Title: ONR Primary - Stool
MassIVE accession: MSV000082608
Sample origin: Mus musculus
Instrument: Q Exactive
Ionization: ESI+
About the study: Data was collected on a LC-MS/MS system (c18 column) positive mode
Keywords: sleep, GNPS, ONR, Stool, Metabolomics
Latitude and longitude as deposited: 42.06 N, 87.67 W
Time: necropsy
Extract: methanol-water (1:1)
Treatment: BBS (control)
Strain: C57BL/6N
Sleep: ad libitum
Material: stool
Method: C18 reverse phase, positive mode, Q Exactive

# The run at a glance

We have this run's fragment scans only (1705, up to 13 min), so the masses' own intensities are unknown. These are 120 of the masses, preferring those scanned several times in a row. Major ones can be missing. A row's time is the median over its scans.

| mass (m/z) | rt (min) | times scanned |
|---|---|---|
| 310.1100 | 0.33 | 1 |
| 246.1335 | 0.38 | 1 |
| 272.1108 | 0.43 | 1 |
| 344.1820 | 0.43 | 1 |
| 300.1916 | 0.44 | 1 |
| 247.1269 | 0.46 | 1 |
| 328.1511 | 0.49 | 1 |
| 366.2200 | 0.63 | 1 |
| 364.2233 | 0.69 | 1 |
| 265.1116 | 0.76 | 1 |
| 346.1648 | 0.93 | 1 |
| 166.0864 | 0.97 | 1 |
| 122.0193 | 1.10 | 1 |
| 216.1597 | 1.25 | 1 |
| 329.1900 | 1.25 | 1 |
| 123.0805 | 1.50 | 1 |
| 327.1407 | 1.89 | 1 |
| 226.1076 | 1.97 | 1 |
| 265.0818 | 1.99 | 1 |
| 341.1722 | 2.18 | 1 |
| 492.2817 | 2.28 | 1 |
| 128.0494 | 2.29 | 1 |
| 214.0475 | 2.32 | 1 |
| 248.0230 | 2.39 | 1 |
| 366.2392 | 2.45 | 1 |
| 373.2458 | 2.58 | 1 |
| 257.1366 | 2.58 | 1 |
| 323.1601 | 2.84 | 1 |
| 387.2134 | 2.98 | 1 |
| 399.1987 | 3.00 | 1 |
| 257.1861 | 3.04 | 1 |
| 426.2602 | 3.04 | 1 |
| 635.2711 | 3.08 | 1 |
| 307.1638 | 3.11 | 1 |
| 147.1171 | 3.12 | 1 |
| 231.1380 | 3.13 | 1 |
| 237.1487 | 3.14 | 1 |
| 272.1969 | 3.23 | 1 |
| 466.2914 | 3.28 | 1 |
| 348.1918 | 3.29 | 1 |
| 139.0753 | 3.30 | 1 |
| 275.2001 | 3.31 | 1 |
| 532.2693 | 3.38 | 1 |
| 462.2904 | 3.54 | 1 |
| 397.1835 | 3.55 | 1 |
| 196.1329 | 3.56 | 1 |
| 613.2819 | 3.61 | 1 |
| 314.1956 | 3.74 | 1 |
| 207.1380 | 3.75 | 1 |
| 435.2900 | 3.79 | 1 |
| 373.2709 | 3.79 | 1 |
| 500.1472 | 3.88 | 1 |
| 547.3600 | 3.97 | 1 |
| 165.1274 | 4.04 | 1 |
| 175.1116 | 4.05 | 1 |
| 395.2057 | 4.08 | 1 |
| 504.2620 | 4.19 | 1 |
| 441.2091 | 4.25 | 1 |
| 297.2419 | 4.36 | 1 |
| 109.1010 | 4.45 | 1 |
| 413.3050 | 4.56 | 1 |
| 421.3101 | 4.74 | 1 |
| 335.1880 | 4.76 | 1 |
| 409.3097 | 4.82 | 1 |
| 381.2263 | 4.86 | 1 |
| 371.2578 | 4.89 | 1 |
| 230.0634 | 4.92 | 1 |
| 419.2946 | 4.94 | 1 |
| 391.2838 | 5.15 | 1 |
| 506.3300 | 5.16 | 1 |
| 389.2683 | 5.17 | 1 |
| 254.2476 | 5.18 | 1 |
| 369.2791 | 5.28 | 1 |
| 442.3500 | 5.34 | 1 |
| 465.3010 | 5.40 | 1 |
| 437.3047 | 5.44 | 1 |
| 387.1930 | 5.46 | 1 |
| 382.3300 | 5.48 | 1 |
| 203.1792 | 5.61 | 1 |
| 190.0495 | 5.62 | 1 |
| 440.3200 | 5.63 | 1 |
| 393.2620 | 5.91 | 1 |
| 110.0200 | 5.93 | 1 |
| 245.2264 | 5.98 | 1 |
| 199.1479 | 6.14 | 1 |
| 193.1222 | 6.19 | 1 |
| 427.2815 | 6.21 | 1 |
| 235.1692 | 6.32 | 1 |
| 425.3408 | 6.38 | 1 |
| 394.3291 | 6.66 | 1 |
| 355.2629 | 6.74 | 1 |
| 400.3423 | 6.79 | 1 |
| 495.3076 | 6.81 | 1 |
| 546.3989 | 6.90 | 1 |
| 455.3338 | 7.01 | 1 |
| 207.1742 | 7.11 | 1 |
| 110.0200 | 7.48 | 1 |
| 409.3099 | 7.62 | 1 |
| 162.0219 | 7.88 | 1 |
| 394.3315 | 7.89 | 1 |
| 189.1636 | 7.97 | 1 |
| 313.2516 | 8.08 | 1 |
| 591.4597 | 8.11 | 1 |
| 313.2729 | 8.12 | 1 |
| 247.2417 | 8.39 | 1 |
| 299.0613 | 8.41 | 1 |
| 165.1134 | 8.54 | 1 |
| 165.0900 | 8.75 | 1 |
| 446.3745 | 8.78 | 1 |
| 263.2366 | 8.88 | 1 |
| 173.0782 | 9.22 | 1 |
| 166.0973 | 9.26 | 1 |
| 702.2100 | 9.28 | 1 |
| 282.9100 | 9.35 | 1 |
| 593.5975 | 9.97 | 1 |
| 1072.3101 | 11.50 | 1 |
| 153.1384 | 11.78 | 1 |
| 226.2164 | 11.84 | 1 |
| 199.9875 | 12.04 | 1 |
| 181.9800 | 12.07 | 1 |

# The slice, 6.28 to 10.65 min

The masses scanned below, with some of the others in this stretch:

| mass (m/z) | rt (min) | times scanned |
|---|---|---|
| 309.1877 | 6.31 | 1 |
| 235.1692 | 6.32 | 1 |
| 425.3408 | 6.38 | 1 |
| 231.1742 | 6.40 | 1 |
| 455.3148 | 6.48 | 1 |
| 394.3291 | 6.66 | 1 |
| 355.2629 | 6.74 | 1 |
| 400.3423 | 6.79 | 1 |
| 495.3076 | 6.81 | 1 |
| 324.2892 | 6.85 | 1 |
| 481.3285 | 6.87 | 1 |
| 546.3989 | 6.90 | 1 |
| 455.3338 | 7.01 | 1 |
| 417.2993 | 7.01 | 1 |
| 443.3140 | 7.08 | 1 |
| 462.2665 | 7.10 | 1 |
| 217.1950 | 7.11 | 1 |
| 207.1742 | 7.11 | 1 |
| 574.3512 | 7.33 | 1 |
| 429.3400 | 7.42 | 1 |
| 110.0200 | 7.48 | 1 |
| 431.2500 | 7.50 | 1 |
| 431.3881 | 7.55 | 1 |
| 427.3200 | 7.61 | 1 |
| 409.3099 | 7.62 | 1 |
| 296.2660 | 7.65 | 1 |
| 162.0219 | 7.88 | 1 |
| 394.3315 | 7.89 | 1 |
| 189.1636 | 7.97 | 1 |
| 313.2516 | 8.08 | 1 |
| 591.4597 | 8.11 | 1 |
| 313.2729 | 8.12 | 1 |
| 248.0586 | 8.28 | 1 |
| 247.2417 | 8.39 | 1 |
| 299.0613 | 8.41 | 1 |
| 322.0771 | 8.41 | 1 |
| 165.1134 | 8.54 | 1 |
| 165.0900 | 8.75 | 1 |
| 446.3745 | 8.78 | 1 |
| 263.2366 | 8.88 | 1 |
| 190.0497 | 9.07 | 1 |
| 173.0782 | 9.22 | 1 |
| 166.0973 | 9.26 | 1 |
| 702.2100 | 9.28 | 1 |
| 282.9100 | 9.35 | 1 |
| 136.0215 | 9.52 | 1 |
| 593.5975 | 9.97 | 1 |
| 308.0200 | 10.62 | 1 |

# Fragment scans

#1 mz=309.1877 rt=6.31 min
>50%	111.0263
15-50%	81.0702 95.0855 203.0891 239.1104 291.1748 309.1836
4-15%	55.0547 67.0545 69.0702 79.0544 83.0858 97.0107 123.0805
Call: Formula only (level 4): ion C18H29O2S+; adduct uncertain.
Annotated peaks:
239.1104 C13H19O2S+ (C5H10 lost)
123.0805 C8H11O+
111.0263 C6H7S+
97.0107 C5H5S+
95.0855 C7H11+
83.0858 C6H11+
81.0702 C6H9+
79.0544 C6H7+
69.0702 C5H9+
67.0545 C5H7+
55.0547 C4H7+

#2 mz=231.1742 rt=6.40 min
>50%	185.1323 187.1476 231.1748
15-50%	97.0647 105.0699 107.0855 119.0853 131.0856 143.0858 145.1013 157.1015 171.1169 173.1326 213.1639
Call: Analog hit: 5-hydroxyculmorin | CC1(C)C(O)CCC2(C)C3C(O)CC2(C)C(O)C31 | [M+H-2H2O]+ | delta +12.0000 | +C. Ion formula C16H23O+. The formula is firmer than the structure.
Annotated peaks:
231.1748 C16H23O+ precursor
213.1639 C16H21+ (H2O lost)
187.1476 C14H19+ (C2H4O lost)
185.1323 C14H17+ (C2H6O lost)
173.1326 C13H17+ (C3H6O lost)
171.1169 C13H15+ (C3H8O lost)
157.1015 C12H13+ (C4H10O lost)
145.1013 C11H13+ (C5H10O lost)
143.0858 C11H11+ (C5H12O lost)
131.0856 C10H11+
119.0853 C9H11+
107.0855 C8H11+
105.0699 C8H9+
97.0647 C6H9O+

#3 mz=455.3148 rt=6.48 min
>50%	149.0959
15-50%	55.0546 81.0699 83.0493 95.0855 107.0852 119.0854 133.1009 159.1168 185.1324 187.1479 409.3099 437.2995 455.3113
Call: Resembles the [M+H]+ spectrum of a known compound (CC1(C(=O)O)CCC2(C)CCC3(C)C(=C2C1)CC(=O)C1C2(C)CCC(=O)C(C)(C)C2CCC13C, m/z 469.3312); the precursor differs by -CH2. Formula C29H42O4, [M+H]+. The link is tentative.
Annotated peaks:
455.3113 C29H43O4+ precursor
409.3099 C28H41O2+ (CH2O2 lost)
187.1479 C14H19+
185.1324 C14H17+
159.1168 C12H15+
149.0959 C10H13O+
133.1009 C10H13+
119.0854 C9H11+
107.0852 C8H11+
95.0855 C7H11+
83.0493 C5H7O+
81.0699 C6H9+
55.0546 C4H7+

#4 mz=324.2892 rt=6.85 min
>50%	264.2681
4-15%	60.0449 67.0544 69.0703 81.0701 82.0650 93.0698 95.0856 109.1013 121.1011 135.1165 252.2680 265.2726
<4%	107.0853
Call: The ion is C20H38NO2+.
Annotated peaks:
264.2681 C18H34N+ (C2H4O2 lost)
252.2680 C17H34N+ (C3H4O2 lost)
135.1165 C10H15+
121.1011 C9H13+
109.1013 C8H13+
95.0856 C7H11+
93.0698 C7H9+
82.0650 C5H8N+
81.0701 C6H9+
69.0703 C5H9+
67.0544 C5H7+
60.0449 C2H6NO+

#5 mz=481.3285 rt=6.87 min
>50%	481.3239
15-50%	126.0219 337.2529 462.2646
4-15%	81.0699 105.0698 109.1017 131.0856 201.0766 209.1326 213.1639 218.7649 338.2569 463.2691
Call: Small ions: 131.0856 C10H11+, 109.1017 C8H13+, 105.0698 C8H9+, 81.0699 C6H9+. No formula scored well. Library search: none.

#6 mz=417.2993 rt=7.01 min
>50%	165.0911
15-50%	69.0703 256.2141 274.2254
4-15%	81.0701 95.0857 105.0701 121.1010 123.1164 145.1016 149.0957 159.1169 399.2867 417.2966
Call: Tentative composition C26H41O4+.
Annotated peaks:
417.2966 C26H41O4+ precursor
165.0911 C10H13O2+
159.1169 C12H15+
149.0957 C10H13O+
145.1016 C11H13+
123.1164 C9H15+
121.1010 C9H13+
105.0701 C8H9+
95.0857 C7H11+
81.0701 C6H9+
69.0703 C5H9+

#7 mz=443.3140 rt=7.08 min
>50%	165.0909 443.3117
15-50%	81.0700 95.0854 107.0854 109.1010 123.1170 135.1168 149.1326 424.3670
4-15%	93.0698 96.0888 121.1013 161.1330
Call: Candidate ion formulas, none certain: C28H43O4+, score 0.51; C26H44NaO4+, score 0.11. Assuming C28H43O4+: fragment formulas: 165.0909 C10H13O2+, 161.1330 C12H17+, 149.1326 C11H17+, 135.1168 C10H15+, 123.1170 C9H15+, 121.1013 C9H13+, 109.1010 C8H13+, 107.0854 C8H11+, 95.0854 C7H11+, 93.0698 C7H9+, 81.0700 C6H9+. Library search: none.

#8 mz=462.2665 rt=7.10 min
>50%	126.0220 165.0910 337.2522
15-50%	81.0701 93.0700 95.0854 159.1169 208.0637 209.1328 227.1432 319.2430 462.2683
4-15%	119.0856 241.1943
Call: Tentative composition C26H40NO4S+.
Annotated peaks:
462.2683 C26H40NO4S+ precursor
337.2522 C24H33O+
319.2430 C24H31+
241.1943 C18H25+
227.1432 C16H19O+
209.1328 C16H17+
208.0637 C7H14NO4S+
165.0910 C10H13O2+
159.1169 C12H15+
126.0220 C2H8NO3S+
119.0856 C9H11+
95.0854 C7H11+
93.0700 C7H9+
81.0701 C6H9+

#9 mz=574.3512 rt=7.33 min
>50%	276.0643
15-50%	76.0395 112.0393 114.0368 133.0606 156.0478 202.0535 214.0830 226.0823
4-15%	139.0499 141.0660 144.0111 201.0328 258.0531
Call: Small ions: 141.0660 C6H9N2O2+, 139.0499 C6H7N2O2+, 112.0393 C5H6NO2+, 76.0395 C2H6NO2+. No formula scored well. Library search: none.

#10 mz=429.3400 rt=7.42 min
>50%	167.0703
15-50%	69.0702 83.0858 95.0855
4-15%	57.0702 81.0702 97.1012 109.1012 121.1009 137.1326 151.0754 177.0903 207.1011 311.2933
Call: Small ions: 137.1326 C10H17+, 121.1009 C9H13+, 109.1012 C8H13+, 97.1012 C7H13+, 95.0855 C7H11+, 83.0858 C6H11+, 81.0702 C6H9+, 69.0702 C5H9+, 57.0702 C4H9+. Candidate ion formulas, none certain: C25H49O3S+, score 0.23. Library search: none.

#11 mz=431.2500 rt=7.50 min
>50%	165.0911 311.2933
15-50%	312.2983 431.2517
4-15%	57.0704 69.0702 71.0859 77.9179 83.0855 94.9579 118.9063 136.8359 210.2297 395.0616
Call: Small ions: 83.0855 C6H11+, 71.0859 C5H11+, 69.0702 C5H9+, 57.0704 C4H9+. No formula scored well. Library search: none.

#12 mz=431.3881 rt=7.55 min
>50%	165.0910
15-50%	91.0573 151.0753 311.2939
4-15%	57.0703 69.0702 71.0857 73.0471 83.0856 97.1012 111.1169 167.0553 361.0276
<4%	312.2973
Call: Likely formula C29H50O2 ([M+H]+, ion C29H51O2+). Class: Prenol lipids.
Annotated peaks:
311.2939 C20H39O2+
165.0910 C10H13O2+
151.0753 C9H11O2+
111.1169 C8H15+
97.1012 C7H13+
83.0856 C6H11+
71.0857 C5H11+
69.0702 C5H9+
57.0703 C4H9+

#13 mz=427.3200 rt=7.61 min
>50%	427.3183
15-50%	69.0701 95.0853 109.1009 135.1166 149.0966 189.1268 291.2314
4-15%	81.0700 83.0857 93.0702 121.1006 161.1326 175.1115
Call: The ion is C28H43O3+. Class: Steroids and steroid derivatives. A better scan would help confirm this.
Annotated peaks:
427.3183 C28H43O3+ precursor
291.2314 C19H31O2+
189.1268 C13H17O+
175.1115 C12H15O+
161.1326 C12H17+
149.0966 C10H13O+
135.1166 C10H15+
121.1006 C9H13+
109.1009 C8H13+
95.0853 C7H11+
93.0702 C7H9+
83.0857 C6H11+
81.0700 C6H9+
69.0701 C5H9+

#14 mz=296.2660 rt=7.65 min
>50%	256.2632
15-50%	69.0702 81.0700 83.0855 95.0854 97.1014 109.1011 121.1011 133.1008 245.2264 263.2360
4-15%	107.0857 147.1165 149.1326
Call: The ion is C19H35O2+. Class: Fatty Acyls. What was isolated is the M+1 isotope of that ion.

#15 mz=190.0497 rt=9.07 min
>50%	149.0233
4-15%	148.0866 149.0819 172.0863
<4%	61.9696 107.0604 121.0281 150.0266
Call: The ion is C10H8NO3+. Another ion of the same compound would help confirm this.
Annotated peaks:
149.0233 C8H5O3+ (C2H3N lost)

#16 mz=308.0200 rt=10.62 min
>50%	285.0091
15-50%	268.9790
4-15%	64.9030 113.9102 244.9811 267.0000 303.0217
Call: Reads as siloxane background ion.

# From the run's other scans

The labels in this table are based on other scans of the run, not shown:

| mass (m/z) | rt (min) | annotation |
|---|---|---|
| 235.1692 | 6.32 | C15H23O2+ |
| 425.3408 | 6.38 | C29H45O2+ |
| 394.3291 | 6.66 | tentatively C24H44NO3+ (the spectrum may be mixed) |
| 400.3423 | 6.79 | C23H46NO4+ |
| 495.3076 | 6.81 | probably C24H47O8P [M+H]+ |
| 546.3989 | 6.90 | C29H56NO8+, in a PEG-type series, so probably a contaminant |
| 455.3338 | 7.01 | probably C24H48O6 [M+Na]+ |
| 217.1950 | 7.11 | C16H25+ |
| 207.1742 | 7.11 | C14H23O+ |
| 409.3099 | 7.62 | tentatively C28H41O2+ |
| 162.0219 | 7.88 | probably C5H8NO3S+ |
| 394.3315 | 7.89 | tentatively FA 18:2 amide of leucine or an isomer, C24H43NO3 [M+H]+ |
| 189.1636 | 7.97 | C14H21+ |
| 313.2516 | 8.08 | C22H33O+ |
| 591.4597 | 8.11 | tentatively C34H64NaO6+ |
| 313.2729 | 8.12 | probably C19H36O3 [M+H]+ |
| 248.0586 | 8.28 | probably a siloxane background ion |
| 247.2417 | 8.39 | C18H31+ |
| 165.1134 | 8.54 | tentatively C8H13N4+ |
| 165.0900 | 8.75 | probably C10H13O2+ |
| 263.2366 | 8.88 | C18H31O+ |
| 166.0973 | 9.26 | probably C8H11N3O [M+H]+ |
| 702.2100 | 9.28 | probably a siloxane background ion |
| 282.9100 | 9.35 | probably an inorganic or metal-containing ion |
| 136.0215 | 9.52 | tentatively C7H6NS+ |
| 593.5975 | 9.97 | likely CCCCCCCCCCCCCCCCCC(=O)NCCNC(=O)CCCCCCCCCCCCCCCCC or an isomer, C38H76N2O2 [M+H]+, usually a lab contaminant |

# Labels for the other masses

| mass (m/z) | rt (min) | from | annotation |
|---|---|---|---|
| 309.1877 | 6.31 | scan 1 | C18H29O2S+ |
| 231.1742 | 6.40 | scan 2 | C16H23O+ |
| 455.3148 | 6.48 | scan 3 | probably C29H42O4 [M+H]+ |
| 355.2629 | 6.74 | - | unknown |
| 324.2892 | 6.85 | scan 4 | C20H38NO2+ |
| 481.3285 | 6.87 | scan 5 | unknown |
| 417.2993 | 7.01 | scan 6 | tentatively C26H41O4+ |
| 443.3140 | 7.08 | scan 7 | unknown |
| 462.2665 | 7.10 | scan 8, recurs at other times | tentatively C26H40NO4S+ (perhaps background, or a peak's tail) |
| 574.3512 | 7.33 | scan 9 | unknown |
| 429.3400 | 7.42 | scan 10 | unknown |
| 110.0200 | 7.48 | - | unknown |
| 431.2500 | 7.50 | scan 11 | unknown |
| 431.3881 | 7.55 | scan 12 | probably C29H50O2 [M+H]+ |
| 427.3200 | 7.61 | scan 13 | probably C28H43O3+ |
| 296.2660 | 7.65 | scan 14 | perhaps an isotope peak of C19H35O2+ |
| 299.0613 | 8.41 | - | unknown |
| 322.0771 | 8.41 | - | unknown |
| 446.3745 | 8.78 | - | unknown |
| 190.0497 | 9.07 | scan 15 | probably C10H8NO3+ |
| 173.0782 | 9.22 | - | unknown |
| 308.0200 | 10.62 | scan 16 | probably a siloxane background ion |